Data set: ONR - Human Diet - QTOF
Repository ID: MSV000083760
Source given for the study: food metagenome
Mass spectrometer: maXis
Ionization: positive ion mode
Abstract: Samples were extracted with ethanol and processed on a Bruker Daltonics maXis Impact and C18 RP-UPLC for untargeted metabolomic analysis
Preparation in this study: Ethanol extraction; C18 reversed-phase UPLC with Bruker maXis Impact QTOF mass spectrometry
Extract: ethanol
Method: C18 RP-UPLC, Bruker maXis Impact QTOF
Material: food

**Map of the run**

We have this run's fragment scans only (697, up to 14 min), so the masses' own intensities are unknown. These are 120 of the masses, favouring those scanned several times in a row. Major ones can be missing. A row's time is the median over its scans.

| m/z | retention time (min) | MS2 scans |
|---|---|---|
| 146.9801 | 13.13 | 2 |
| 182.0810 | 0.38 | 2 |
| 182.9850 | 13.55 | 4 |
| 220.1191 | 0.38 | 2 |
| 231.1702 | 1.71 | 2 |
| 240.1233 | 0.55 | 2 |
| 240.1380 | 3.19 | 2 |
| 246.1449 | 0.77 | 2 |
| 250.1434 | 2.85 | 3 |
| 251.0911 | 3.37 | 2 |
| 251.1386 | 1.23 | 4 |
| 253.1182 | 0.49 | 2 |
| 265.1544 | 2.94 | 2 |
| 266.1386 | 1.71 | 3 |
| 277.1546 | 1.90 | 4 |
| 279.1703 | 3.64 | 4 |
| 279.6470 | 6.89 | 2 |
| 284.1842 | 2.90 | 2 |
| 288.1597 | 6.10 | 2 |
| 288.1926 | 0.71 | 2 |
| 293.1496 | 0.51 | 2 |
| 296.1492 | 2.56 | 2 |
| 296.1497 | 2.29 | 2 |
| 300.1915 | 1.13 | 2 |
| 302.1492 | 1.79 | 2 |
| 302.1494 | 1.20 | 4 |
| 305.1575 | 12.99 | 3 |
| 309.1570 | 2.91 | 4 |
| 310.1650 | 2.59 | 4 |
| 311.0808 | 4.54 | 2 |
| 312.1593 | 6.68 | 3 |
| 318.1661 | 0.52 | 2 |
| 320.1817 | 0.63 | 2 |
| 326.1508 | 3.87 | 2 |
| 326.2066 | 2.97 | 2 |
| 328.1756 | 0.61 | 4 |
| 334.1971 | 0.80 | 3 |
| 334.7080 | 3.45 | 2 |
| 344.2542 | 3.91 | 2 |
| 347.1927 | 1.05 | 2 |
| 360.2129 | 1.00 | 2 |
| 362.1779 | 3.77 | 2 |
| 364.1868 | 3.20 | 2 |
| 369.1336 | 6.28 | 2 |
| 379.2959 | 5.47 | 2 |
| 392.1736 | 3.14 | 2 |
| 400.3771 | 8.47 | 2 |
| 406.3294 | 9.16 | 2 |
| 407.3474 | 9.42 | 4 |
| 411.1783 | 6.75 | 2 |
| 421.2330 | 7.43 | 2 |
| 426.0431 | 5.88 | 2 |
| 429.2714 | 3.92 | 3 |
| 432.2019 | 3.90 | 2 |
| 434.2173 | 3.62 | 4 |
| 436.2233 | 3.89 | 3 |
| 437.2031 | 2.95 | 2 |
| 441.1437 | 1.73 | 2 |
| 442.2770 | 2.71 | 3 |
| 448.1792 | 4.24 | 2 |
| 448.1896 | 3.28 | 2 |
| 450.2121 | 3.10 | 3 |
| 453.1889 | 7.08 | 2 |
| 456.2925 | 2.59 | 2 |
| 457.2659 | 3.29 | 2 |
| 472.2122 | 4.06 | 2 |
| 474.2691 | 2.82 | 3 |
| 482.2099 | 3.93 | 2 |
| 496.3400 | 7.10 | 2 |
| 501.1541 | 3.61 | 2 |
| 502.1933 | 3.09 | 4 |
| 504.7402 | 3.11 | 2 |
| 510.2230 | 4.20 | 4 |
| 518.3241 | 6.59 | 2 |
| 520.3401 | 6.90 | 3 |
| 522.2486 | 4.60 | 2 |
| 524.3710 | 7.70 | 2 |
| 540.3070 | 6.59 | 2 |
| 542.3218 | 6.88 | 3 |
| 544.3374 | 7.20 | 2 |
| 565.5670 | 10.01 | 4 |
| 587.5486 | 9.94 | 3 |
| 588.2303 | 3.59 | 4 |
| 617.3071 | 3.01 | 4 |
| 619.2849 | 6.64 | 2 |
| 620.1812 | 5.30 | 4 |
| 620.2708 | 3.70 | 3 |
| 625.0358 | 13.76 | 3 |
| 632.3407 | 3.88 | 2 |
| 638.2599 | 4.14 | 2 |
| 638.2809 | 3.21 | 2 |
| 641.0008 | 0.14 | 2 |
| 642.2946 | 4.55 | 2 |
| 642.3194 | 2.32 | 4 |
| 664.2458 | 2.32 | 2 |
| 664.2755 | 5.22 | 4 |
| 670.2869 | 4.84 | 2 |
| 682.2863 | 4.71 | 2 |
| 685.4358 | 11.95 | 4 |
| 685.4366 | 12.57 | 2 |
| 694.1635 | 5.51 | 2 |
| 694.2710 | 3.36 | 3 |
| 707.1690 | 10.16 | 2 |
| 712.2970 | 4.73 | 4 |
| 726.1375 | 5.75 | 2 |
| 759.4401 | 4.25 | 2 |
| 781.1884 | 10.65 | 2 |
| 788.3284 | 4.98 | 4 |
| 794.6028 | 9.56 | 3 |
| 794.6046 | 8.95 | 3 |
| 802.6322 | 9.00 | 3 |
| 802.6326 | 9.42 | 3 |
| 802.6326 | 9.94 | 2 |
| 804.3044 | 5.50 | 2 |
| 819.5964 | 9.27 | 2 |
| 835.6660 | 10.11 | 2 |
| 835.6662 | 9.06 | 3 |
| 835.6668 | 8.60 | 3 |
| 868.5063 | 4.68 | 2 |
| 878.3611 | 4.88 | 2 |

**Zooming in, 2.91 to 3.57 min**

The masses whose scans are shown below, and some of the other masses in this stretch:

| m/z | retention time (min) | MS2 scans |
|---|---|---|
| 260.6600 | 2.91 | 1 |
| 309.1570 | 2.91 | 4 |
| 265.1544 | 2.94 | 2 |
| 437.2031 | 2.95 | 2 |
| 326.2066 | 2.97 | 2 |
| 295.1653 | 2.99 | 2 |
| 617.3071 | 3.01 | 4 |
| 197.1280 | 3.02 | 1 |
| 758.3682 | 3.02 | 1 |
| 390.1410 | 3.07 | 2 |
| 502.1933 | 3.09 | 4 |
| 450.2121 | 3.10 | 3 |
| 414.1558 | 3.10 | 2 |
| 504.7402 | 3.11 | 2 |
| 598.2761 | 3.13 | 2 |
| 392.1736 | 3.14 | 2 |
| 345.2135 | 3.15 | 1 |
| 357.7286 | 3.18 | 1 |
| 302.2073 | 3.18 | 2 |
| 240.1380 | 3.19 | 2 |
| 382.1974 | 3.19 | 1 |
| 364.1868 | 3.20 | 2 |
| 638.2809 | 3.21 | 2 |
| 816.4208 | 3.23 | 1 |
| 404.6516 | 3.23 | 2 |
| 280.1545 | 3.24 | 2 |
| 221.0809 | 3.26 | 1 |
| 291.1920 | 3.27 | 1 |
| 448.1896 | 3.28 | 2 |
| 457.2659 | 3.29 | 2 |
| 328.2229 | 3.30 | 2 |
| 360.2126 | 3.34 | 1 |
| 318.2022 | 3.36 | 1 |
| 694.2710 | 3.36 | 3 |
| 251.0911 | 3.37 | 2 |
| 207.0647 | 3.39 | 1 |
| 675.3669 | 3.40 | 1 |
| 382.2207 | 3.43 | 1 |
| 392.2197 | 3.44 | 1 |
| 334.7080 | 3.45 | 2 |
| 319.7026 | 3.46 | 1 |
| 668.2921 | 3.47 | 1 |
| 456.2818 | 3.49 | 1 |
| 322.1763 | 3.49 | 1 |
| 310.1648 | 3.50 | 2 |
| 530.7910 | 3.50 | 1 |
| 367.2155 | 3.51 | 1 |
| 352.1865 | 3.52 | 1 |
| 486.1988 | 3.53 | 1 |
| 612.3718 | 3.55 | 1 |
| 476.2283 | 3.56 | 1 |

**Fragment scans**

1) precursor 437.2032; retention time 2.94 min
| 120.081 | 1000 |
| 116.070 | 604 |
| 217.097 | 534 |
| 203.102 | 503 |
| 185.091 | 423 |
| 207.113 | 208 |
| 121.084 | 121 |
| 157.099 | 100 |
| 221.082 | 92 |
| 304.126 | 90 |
Ion C20H29N4O7+, likely [M+H]+ of C20H28N4O7; structure open. Class: Polypeptides.
Fragment ions:
  116.070 C5H10NO2+
  120.081 C8H10N+
  203.102 C8H15N2O4+
  207.113 C11H15N2O2+
  217.097 C12H13N2O2+
  221.082 C13H9N4+
Chance of each structure for C20H28N4O7 [M+H]+:
  NC(Cc1ccccc1)C(=O)NC(CO)C(=O)NC(CO)C(=O)N1CCCC1C(=O)O (in silico) 0.16
  not listed 0.84

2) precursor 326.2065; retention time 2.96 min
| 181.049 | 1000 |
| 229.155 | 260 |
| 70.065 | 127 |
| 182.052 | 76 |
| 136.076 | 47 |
Ion C16H28N3O4+, likely [M+H]+ of C16H27N3O4; structure open. Class: Polypeptides.
Fragment ions:
  70.065 C4H8N+
  136.076 C8H10NO+
  181.049 C9H9O4+
  229.155 C11H21N2O3+ loss of C5H7NO
Chance of each structure for C16H27N3O4 [M+H]+:
  Pro-Pro-Ile, CCC(C)C(NC(=O)C1CCCN1C(=O)C1CCCN1)C(=O)O 0.45
  Pro-Pro-Leu, CC(C)CC(NC(=O)C1CCCN1C(=O)C1CCCN1)C(=O)O 0.05
  not listed 0.50

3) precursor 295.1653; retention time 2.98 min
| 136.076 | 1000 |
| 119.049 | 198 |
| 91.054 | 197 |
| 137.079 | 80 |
H-Tyr-Leu-OH, CC(C)CC(NC(=O)C(N)Cc1ccc(O)cc1)C(=O)O or a close isomer (C15H22N2O4, [M+H]+). Class: Carboxylic acids and derivatives.
Fragment ions:
  91.054 C7H7+
  119.049 C8H7O+
  136.076 C8H10NO+
Chance of each structure for C15H22N2O4 [M+H]+:
  H-Tyr-Leu-OH, CC(C)CC(NC(=O)C(N)Cc1ccc(O)cc1)C(=O)O 0.41
  H-Tyr-Ile-OH, CCC(C)C(NC(=O)C(N)Cc1ccc(O)cc1)C(=O)O 0.09
  not listed 0.50

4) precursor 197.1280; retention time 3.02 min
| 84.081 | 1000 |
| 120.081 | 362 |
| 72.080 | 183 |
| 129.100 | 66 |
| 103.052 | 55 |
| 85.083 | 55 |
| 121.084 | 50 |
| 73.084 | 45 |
Composition C10H17N2O2+; not identified further.
Fragment ions:
  72.080 C4H10N+
  84.081 C5H10N+
  120.081 C8H10N+ loss of C2H7NO2
Chance of each structure for C10H16N2O2 [M+H]+:
  N-(2-oxoazepan-3-yl)but-2-enamide, CC=CC(=O)NC1CCCCNC1=O 0.15
  not listed 0.85

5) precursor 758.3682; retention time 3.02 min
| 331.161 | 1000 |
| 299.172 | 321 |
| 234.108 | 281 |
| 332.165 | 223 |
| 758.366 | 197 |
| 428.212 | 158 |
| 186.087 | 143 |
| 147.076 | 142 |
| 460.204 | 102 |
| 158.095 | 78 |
Low-mass fragments fit 147.076 C5H11N2O3+. Ranked ion formulas (unconfirmed): C33H57N3NaO15+ 0.13.

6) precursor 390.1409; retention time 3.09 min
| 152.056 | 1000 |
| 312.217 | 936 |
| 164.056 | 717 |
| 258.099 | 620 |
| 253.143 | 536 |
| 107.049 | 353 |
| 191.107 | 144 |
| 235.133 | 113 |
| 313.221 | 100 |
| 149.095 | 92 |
Tentatively O=c1[nH]c(NCc2ccc(O)cc2)nc2c1ncn2C1OC(CO)C(O)C1O (C17H19N5O6, [M+H]+).
Fragment ions:
  107.049 C7H7O+
  152.056 C5H6N5O+
  164.056 C6H6N5O+
  191.107 C12H15O2+
  235.133 C14H19O3+
  253.143 C15H17N4+
  258.099 C12H12N5O2+
Chance of each structure for C17H19N5O6 [M+H]+:
  O=c1[nH]c(NCc2ccc(O)cc2)nc2c1ncn2C1OC(CO)C(O)C1O 0.65
  not listed 0.35

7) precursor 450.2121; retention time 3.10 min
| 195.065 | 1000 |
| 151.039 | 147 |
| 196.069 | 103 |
Ion C23H32NO8+, likely [M]+ of C23H32NO8; structure open. Class: Benzene and substituted derivatives.
Fragment ions:
  151.039 C8H7O3+
  195.065 C10H11O4+
Chance of each structure for C23H32NO8 [M]+:
  COc1cc(C(O)C(CO)Oc2ccc(C(=O)OCC[N+](C)(C)C)cc2OC)ccc1O (in silico) 0.20
  not listed 0.80

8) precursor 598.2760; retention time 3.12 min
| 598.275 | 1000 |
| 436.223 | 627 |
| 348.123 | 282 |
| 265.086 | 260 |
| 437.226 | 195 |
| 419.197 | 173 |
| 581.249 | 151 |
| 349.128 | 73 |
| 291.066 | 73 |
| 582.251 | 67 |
Ion C31H40N3O9+, likely [M+H]+ of C31H39N3O9; structure open. Class: Organooxygen compounds.
Fragment ions:
  265.086 C17H13O3+
  348.123 C21H18NO4+
  419.197 C25H27N2O4+
  436.223 C25H30N3O4+
  581.249 C31H37N2O9+ loss of NH3
  598.275 C31H40N3O9+ (precursor)
Chance of each structure for C31H39N3O9 [M+H]+:
  O=C1C=Cc2ccc(OC3OC(CO)C(O)C(O)C3O)c(c2)Oc2ccc(cc2)C=CC(=O)NCCCNCCCCN1 0.46
  O=C1C=Cc2ccc(cc2)Oc2cc(ccc2OC2OC(CO)C(O)C(O)C2O)C=CC(=O)NCCCNCCCCN1 (in silico) 0.06
  not listed 0.48

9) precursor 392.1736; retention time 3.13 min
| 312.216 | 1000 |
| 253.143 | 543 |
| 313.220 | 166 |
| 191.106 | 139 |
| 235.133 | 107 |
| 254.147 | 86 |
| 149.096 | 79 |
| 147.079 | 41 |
Neutral losses: SO3 to 312.216. Ranked ion formulas (unconfirmed): C17H30NO7S+ 0.25.

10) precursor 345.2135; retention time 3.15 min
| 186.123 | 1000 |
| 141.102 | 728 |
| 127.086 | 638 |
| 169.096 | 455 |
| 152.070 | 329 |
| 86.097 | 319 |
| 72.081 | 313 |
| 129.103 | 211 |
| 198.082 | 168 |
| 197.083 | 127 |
Ion C15H29N4O5+, likely [M+H]+ of C15H28N4O5; structure open.
Fragment ions:
  72.081 C4H10N+
  86.097 C5H12N+
  127.086 C6H11N2O+
  129.103 C6H13N2O+
  141.102 C7H13N2O+
  152.070 C8H10NO2+
  169.096 C8H13N2O2+
  186.123 C8H16N3O2+
  197.083 C13H11NO+•
Chance of each structure for C15H28N4O5 [M+H]+:
  Asn-Val-Leu, CC(C)CC(NC(=O)C(NC(=O)C(N)CC(N)=O)C(C)C)C(=O)O 0.19
  Asn-Val-Ile, CCC(C)C(NC(=O)C(NC(=O)C(N)CC(N)=O)C(C)C)C(=O)O 0.05
  not listed 0.76

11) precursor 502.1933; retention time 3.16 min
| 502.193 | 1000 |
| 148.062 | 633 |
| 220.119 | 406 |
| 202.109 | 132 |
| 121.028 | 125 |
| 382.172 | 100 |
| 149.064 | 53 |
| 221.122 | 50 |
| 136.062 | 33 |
Tentative composition C23H28N5O8+.
Fragment ions:
  121.028 C7H5O2+
  136.062 C5H6N5+
  148.062 C6H6N5+
  202.109 C10H12N5+
  220.119 C10H14N5O+
  382.172 C16H24N5O6+
  502.193 C23H28N5O8+ (precursor)

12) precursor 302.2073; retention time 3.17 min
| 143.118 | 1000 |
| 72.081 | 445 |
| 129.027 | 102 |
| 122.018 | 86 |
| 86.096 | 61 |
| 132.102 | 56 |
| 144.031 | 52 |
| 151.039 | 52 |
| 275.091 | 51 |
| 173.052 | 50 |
Ion C14H28N3O4+, likely [M+H]+ of C14H27N3O4; structure open.
Fragment ions:
  72.081 C4H10N+
  86.096 C5H12N+
  132.102 C6H14NO2+
  143.118 C7H15N2O+
  151.039 C8H7O3+
Chance of each structure for C14H27N3O4 [M+H]+:
  Ala-Val-Ile, CCC(C)C(NC(=O)C(NC(=O)C(C)N)C(C)C)C(=O)O 0.17
  Ala-Val-Leu, CC(C)CC(NC(=O)C(NC(=O)C(C)N)C(C)C)C(=O)O 0.12
  not listed 0.71

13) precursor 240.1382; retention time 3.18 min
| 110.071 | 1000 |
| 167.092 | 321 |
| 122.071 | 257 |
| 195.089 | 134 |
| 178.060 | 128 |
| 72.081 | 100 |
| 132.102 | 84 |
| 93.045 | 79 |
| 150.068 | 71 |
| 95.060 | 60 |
Low-mass fragments fit 132.102 C6H14NO2+, 72.081 C4H10N+.

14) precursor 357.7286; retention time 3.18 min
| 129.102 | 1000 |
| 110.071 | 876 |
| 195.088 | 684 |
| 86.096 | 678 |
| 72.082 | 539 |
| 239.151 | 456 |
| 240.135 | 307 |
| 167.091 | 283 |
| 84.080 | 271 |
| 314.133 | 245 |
Low-mass fragments fit 86.096 C5H12N+, 84.080 C5H10N+. Possible markers: 86.096 (leucine or isoleucine immonium), 84.080 (lysine or pipecolate immonium).

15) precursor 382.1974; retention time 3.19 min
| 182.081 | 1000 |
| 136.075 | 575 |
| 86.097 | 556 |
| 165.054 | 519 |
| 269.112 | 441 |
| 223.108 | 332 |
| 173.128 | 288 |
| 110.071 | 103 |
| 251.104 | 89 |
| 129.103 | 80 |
Ion C18H28N3O6+, likely [M+H]+ of C18H27N3O6; structure open. Class: Polypeptides.
Fragment ions:
  86.097 C5H12N+
  110.071 C5H8N3+
  129.103 C6H13N2O+
  136.075 C8H10NO+
  165.054 C9H9O3+
  173.128 C8H17N2O2+
  182.081 C9H12NO3+
  223.108 C11H15N2O3+
  269.112 C12H17N2O5+
Chance of each structure for C18H27N3O6 [M+H]+:
  Leu-Ser-Tyr, CC(C)CC(N)C(=O)NC(CO)C(=O)NC(Cc1ccc(O)cc1)C(=O)O 0.14
  Ile-Ser-Tyr, CCC(C)C(N)C(=O)NC(CO)C(=O)NC(Cc1ccc(O)cc1)C(=O)O 0.08
  not listed 0.78

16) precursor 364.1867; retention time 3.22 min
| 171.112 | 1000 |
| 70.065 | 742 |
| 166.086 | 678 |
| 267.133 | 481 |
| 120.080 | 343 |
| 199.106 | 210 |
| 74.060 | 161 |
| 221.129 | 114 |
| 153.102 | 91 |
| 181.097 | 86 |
Tentatively Pro-Thr-Phe, CC(O)C(NC(=O)C1CCCN1)C(=O)NC(Cc1ccccc1)C(=O)O or a related isomer (C18H25N3O5, [M+H]+).
Fragment ions:
  70.065 C4H8N+
  74.060 C3H8NO+
  120.080 C8H10N+
  153.102 C8H13N2O+
  166.086 C9H12NO2+
  171.112 C8H15N2O2+
  181.097 C9H13N2O2+
  221.129 C12H17N2O2+
  267.133 C13H19N2O4+ loss of C5H7NO
Chance of each structure for C18H25N3O5 [M+H]+:
  Pro-Thr-Phe, CC(O)C(NC(=O)C1CCCN1)C(=O)NC(Cc1ccccc1)C(=O)O 0.36
  not listed 0.64

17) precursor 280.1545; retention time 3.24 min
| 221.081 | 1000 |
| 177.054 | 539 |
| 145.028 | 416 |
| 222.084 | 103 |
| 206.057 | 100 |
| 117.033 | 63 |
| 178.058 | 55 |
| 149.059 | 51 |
Likely Feruloylcholine, COc1cc(C=CC(=O)OCC[N+](C)(C)C)ccc1O (C15H22NO4, [M]+). Class: Cinnamic acids and derivatives.
Fragment ions:
  117.033 C8H5O+
  145.028 C9H5O2+
  149.059 C9H9O2+ (*C=Cc1ccc(O)c(OC)c1)
  177.054 C10H9O3+ feruloyl acylium
  206.057 C11H10O4+•
  221.081 C12H13O4+ (*CCOC(=O)C=Cc1ccc(O)c(OC)c1)
Chance of each structure for C15H22NO4 [M]+:
  Feruloylcholine, COc1cc(C=CC(=O)OCC[N+](C)(C)C)ccc1O 0.77
  COc1ccc(C=CC(=O)OCC[N+](C)(C)C)cc1O 0.05
  not listed 0.18

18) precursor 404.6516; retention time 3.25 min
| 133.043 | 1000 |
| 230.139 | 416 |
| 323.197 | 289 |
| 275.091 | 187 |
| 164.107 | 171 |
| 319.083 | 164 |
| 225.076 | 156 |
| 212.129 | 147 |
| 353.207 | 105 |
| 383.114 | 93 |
Low-mass fragments fit 164.107 C10H14NO+.

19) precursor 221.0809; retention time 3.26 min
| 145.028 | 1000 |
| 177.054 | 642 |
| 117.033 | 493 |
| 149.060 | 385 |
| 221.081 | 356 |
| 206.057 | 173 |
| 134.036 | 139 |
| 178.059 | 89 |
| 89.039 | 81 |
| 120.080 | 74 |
Composition C12H13O4+; not identified further. Class: Cinnamic acids and derivatives.
Fragment ions:
  89.039 C7H5+
  117.033 C8H5O+
  134.036 C8H6O2+•
  145.028 C9H5O2+ loss of C3H8O2
  149.060 C9H9O2+ loss of C3H4O2
  177.054 C10H9O3+ loss of C2H4O
  206.057 C11H10O4+•
  221.081 C12H13O4+ (precursor)

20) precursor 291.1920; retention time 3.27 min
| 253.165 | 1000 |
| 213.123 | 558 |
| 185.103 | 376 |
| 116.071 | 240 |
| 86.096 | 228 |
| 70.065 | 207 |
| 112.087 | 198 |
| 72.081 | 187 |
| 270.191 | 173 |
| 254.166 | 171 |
Low-mass fragments fit 116.071 C5H10NO2+, 112.087 C5H10N3+, 86.096 C5H12N+, 72.081 C4H10N+, 70.065 C4H8N+. Possible markers: 86.096 (leucine or isoleucine immonium), 70.065 (proline immonium).

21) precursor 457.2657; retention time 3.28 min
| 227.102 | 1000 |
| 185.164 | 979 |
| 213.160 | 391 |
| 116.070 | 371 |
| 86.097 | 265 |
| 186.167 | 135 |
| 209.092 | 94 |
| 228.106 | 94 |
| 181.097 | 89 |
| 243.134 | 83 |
Ion C21H37N4O7+, likely [M+H]+ of C21H36N4O7; structure open.
Fragment ions:
  86.097 C5H12N+
  116.070 C5H10NO2+
  181.097 C9H13N2O2+
  185.164 C10H21N2O+
  209.092 C10H13N2O3+
  213.160 C11H21N2O2+
  227.102 C10H15N2O4+
  243.134 C11H19N2O4+
Chance of each structure for C21H36N4O7 [M+H]+:
  CC(C)CC(NC(=O)C(N)C(C)C)C(=O)NC(CCC(=O)O)C(=O)N1CCCC1C(=O)O (in silico) 0.08
  CCC(C)C(NC(=O)C(N)C(C)C)C(=O)NC(CCC(=O)O)C(=O)N1CCCC1C(=O)O (in silico) 0.05
  not listed 0.87

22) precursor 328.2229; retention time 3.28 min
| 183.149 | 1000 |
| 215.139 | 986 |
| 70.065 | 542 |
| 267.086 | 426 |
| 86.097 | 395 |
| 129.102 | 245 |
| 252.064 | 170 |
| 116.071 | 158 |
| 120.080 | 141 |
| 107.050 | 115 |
Ion C16H30N3O4+, likely [M+H]+ of C16H29N3O4; structure open.
Fragment ions:
  70.065 C4H8N+
  86.097 C5H12N+
  107.050 C7H7O+
  116.071 C5H10NO2+
  120.080 C8H10N+
  129.102 C6H13N2O+
  183.149 C10H19N2O+
  215.139 C10H19N2O3+

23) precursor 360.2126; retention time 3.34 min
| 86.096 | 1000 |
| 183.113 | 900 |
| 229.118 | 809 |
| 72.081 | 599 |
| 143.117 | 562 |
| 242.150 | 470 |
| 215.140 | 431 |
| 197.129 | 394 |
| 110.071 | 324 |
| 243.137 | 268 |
Ion C16H30N3O6+, likely [M+H]+ of C16H29N3O6; structure open.
Fragment ions:
  72.081 C4H10N+
  86.096 C5H12N+
  110.071 C5H8N3+
  143.117 C7H15N2O+
  183.113 C9H15N2O2+
  197.129 C10H17N2O2+
  215.140 C10H19N2O3+
  229.118 C10H17N2O4+
  242.150 C11H20N3O3+
  243.137 C14H17N3O+•

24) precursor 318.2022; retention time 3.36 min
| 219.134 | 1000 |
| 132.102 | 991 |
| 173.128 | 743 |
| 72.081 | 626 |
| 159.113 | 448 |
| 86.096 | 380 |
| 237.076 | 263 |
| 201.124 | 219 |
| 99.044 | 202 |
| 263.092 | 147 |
Ion C14H28N3O5+, likely [M+H]+ of C14H27N3O5; structure open.
Fragment ions:
  72.081 C4H10N+
  86.096 C5H12N+
  99.044 C5H7O2+
  132.102 C6H14NO2+
  159.113 C7H15N2O2+
  173.128 C8H17N2O2+
  201.124 C9H17N2O3+
  219.134 C9H19N2O4+ loss of C5H9NO

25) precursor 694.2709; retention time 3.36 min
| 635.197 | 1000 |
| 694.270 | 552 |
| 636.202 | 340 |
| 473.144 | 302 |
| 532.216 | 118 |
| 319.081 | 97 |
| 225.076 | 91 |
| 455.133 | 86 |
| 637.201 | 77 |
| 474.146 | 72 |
Neutral losses: C3H9N to 635.197, C6H10O5 to 532.216.

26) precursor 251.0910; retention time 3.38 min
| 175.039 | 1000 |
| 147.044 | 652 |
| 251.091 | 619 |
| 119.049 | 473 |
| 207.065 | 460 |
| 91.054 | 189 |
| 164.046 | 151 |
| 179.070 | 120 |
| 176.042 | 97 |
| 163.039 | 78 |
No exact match. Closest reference: Sinapic acid, COc1cc(C=CC(=O)O)cc(OC)c1O ([M+H]+ 225.0757), shifted by +26.0157 (+C2H2). So [M+H]+ of C13H14O5. Probably C2H2 more (two carbons and a double bond); the site is not known. Treat the relationship as a lead only.
Fragment ions:
  119.049 C8H7O+
  147.044 C9H7O2+
  163.039 C9H7O3+ loss of C4H8O2
  164.046 C9H8O3+•
  175.039 C10H7O3+ loss of C3H8O2
  179.070 C10H11O3+ loss of C3H4O2
  207.065 C11H11O4+ loss of C2H4O
  251.091 C13H15O5+ (precursor)

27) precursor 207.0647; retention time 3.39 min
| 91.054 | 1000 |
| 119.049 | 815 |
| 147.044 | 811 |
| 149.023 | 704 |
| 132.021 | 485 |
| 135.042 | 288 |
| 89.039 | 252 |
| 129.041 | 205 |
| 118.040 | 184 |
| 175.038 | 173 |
Composition C11H11O4+; not identified further. Class: Cinnamic acids and derivatives.
Fragment ions:
  89.039 C7H5+
  91.054 C7H7+
  118.040 C8H6O+•
  119.049 C8H7O+ loss of C3H4O3
  147.044 C9H7O2+ loss of C2H4O2
  149.023 C8H5O3+ loss of C3H6O
  175.038 C10H7O3+ loss of CH4O

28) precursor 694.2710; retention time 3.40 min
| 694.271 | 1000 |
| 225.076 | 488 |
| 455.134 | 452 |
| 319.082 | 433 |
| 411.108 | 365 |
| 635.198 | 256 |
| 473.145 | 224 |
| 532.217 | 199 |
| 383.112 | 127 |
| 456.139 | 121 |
Neutral losses: C3H9N to 635.198, C6H10O5 to 532.217.

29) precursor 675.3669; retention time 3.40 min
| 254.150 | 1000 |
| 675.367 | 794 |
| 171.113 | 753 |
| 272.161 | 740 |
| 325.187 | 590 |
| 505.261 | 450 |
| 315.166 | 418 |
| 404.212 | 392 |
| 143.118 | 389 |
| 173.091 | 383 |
Low-mass fragments fit 173.091 C7H13N2O3+, 171.113 C8H15N2O2+, 143.118 C7H15N2O+. Ranked ion formulas (unconfirmed): C36H55N2O8S+ 0.16.

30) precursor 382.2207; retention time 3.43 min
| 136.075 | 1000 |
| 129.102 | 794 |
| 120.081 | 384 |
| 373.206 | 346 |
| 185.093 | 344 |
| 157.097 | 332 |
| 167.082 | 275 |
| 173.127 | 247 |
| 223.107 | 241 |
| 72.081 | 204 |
Low-mass fragments fit 167.082 C8H11N2O2+, 157.097 C7H13N2O2+, 136.075 C8H10NO+, 129.102 C6H13N2O+, 120.081 C8H10N+, 72.081 C4H10N+. Possible markers: 136.075 (tyrosine immonium), 120.081 (phenylalanine immonium).

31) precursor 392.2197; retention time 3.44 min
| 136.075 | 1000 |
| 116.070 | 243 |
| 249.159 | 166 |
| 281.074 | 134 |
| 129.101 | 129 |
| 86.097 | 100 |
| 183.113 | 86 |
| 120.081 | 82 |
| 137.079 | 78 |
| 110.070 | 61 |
Ion C20H30N3O5+, likely [M+H]+ of C20H29N3O5; structure open. Class: Carboxylic acids and derivatives.
Fragment ions:
  86.097 C5H12N+
  116.070 C5H10NO2+
  120.081 C8H10N+
  129.101 C6H13N2O+
  136.075 C8H10NO+
  183.113 C9H15N2O2+
  249.159 C14H21N2O2+
Chance of each structure for C20H29N3O5 [M+H]+:
  Leu-Tyr-Pro, CC(C)CC(N)C(=O)NC(Cc1ccc(O)cc1)C(=O)N1CCCC1C(=O)O 0.06
  Ile-Tyr-Pro, CCC(C)C(N)C(=O)NC(Cc1ccc(O)cc1)C(=O)N1CCCC1C(=O)O 0.04
  not listed 0.90

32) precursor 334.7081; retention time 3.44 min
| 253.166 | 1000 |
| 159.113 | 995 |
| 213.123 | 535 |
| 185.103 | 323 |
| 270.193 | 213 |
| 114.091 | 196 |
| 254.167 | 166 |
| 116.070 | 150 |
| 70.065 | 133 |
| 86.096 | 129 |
Low-mass fragments fit 116.070 C5H10NO2+, 114.091 C6H12NO+, 86.096 C5H12N+, 70.065 C4H8N+.

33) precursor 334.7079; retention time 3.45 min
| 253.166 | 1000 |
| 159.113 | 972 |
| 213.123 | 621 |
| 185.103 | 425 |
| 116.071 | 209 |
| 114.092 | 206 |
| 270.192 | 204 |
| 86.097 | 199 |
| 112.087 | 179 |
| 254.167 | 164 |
Low-mass fragments fit 116.071 C5H10NO2+, 114.092 C6H12NO+, 86.097 C5H12N+. Possible markers: 86.097 (leucine or isoleucine immonium).

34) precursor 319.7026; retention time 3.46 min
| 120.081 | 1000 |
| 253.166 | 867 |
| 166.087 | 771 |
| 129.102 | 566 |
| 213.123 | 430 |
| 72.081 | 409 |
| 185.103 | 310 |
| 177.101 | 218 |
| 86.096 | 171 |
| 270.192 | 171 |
Low-mass fragments fit 86.096 C5H12N+, 72.081 C4H10N+. Possible markers: 86.096 (leucine or isoleucine immonium).

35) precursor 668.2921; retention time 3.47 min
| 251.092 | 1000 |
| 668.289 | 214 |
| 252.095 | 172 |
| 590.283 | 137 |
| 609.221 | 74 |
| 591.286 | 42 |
Tentative composition C32H46NO14+.
Fragment ions:
  251.092 C13H15O5+
  668.289 C32H46NO14+ (precursor)
Chance of each structure for C32H42O14 [M+NH4]+:
  COc1cc(C=CC(=O)OCCOCCOCCOCCOCCOC(=O)C=Cc2cc(OC)c(O)c(OC)c2)cc(OC)c1O (in silico) 0.20
  not listed 0.80

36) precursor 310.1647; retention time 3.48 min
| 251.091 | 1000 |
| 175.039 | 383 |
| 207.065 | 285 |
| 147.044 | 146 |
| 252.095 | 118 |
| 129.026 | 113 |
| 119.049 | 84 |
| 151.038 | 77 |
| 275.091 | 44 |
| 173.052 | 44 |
Sinapine, C16H24NO5, [M]+, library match (level 2). SMILES COc1cc(C=CC(=O)OCC[N+](C)(C)C)cc(OC)c1O. (Cinnamic acids and derivatives).
Fragment ions:
  119.049 C8H7O+
  147.044 C9H7O2+ coumaroyl acylium
  151.038 C8H7O3+
  207.065 C11H11O4+ (*C(=O)C=Cc1cc(OC)c(O)c(OC)c1)
  251.091 C13H15O5+ (*CCOC(=O)C=Cc1cc(OC)c(O)c(OC)c1)

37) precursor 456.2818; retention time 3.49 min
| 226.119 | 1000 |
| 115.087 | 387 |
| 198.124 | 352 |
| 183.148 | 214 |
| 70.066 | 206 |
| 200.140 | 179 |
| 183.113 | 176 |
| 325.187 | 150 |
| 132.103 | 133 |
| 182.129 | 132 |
Ion C21H38N5O6+, likely [M+H]+ of C21H37N5O6; structure open.
Fragment ions:
  70.066 C4H8N+
  115.087 C5H11N2O+
  132.103 C6H14NO2+
  182.129 C9H16N3O+
  183.113 C9H15N2O2+
  183.148 C10H19N2O+
  198.124 C9H16N3O2+
  200.140 C9H18N3O2+
  226.119 C10H16N3O3+
  325.187 C15H25N4O4+
Chance of each structure for C21H37N5O6 [M+H]+:
  CC(C)CC(NC(=O)C(NC(=O)C(CCC(N)=O)NC(=O)C1CCCN1)C(C)C)C(=O)O (in silico) 0.08
  CCC(C)C(NC(=O)C(NC(=O)C(CCC(N)=O)NC(=O)C1CCCN1)C(C)C)C(=O)O (in silico) 0.07
  not listed 0.85

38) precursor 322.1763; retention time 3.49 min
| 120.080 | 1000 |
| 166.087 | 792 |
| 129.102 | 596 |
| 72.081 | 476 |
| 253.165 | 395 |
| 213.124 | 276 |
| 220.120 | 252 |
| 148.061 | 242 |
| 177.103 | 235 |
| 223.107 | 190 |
Ion C16H24N3O4+, likely [M+H]+ of C16H23N3O4; structure open.
Fragment ions:
  72.081 C4H10N+
  120.080 C8H10N+
  129.102 C6H13N2O+
  148.061 C5H10NO4+
  166.087 C9H12NO2+
  177.103 C10H13N2O+
  213.124 C10H17N2O3+
  220.120 C12H16N2O2+•
  223.107 C11H15N2O3+ loss of C5H9NO
Chance of each structure for C16H23N3O4 [M+H]+:
  Val-Gly-Phe, CC(C)C(N)C(=O)NCC(=O)NC(Cc1ccccc1)C(=O)O 0.16
  not listed 0.84

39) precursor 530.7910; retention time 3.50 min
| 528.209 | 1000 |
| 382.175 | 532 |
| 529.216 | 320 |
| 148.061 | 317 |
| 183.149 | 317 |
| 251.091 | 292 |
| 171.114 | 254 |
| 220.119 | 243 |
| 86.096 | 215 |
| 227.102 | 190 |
Low-mass fragments fit 86.096 C5H12N+. Possible markers: 86.096 (leucine or isoleucine immonium).

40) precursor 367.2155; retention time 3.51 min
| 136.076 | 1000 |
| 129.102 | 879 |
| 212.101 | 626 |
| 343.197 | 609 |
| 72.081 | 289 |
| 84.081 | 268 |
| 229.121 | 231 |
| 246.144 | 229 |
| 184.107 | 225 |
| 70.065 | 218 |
Low-mass fragments fit 136.076 C8H10NO+, 84.081 C5H10N+, 72.081 C4H10N+, 70.065 C4H8N+. Possible markers: 136.076 (tyrosine immonium), 84.081 (lysine or pipecolate immonium), 70.065 (proline immonium).

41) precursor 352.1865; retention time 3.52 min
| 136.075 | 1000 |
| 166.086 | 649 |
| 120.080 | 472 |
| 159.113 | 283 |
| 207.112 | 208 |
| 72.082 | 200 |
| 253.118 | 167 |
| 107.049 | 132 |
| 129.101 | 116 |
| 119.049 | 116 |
Ion C17H26N3O5+, likely [M+H]+ of C17H25N3O5; structure open.
Fragment ions:
  72.082 C4H10N+
  107.049 C7H7O+
  119.049 C8H7O+
  120.080 C8H10N+
  129.101 C6H13N2O+
  136.075 C8H10NO+
  159.113 C7H15N2O2+
  166.086 C9H12NO2+
  207.112 C11H15N2O2+
  253.118 C12H17N2O4+ loss of C5H9NO

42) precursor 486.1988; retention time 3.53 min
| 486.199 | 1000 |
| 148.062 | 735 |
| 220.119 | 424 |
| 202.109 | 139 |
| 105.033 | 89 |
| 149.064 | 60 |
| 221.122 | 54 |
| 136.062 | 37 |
Tentative composition C23H28N5O7+.
Fragment ions:
  105.033 C7H5O+
  136.062 C5H6N5+
  148.062 C6H6N5+
  202.109 C10H12N5+
  220.119 C10H14N5O+
  486.199 C23H28N5O7+ (precursor)

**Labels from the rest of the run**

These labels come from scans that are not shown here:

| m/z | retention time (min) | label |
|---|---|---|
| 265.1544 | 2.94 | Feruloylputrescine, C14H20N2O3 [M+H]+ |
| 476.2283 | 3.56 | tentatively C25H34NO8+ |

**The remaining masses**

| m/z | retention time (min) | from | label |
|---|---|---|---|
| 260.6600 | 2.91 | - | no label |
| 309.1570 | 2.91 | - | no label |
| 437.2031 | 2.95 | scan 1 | probably C20H28N4O7 [M+H]+ |
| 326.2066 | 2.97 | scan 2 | probably C16H27N3O4 [M+H]+ |
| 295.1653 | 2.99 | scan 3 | H-Tyr-Leu-OH or an isomer, C15H22N2O4 [M+H]+ |
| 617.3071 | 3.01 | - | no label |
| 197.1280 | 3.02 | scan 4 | C10H17N2O2+ |
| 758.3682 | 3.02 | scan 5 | no label |
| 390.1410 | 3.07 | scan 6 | tentatively O=c1[nH]c(NCc2ccc(O)cc2)nc2c1ncn2C1OC(CO)C(O)C1O, C17H19N5O6 [M+H]+ |
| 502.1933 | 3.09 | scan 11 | tentatively C23H28N5O8+ |
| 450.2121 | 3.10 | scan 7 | probably C23H32NO8 [M]+ |
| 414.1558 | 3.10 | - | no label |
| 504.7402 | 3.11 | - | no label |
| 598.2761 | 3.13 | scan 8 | probably C31H39N3O9 [M+H]+ |
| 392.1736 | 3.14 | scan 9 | no label |
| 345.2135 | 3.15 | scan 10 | probably C15H28N4O5 [M+H]+ |
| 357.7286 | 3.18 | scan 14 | no label |
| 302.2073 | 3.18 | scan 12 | probably C14H27N3O4 [M+H]+ |
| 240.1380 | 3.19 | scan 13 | no label |
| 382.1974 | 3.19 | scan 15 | probably C18H27N3O6 [M+H]+ |
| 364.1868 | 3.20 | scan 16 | tentatively Pro-Thr-Phe or an isomer, C18H25N3O5 [M+H]+ |
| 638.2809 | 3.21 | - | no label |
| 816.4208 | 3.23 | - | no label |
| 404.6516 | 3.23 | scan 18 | no label |
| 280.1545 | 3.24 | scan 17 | likely Feruloylcholine, C15H22NO4 [M]+ |
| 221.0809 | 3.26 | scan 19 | C12H13O4+ |
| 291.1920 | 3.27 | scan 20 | no label |
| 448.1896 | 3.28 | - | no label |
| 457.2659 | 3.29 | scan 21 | probably C21H36N4O7 [M+H]+ |
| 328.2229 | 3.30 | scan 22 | probably C16H29N3O4 [M+H]+ |
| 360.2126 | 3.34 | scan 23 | probably C16H29N3O6 [M+H]+ |
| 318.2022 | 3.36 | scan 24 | probably C14H27N3O5 [M+H]+ |
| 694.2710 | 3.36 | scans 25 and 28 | no label |
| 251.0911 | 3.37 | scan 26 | probably C13H14O5 [M+H]+ |
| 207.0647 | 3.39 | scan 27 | C11H11O4+ |
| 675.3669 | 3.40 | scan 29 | no label |
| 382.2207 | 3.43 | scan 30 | no label |
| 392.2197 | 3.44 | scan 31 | probably C20H29N3O5 [M+H]+ |
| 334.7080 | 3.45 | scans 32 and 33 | no label |
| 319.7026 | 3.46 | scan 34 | no label |
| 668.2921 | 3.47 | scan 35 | tentatively C32H46NO14+ |
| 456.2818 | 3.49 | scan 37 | probably C21H37N5O6 [M+H]+ |
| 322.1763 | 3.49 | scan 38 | probably C16H23N3O4 [M+H]+ |
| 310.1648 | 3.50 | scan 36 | putatively Sinapine, C16H24NO5 [M]+ |
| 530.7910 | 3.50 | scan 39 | no label |
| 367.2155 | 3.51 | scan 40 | no label |
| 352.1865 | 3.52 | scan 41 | probably C17H25N3O5 [M+H]+ |
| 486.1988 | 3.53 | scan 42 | tentatively C23H28N5O7+ |
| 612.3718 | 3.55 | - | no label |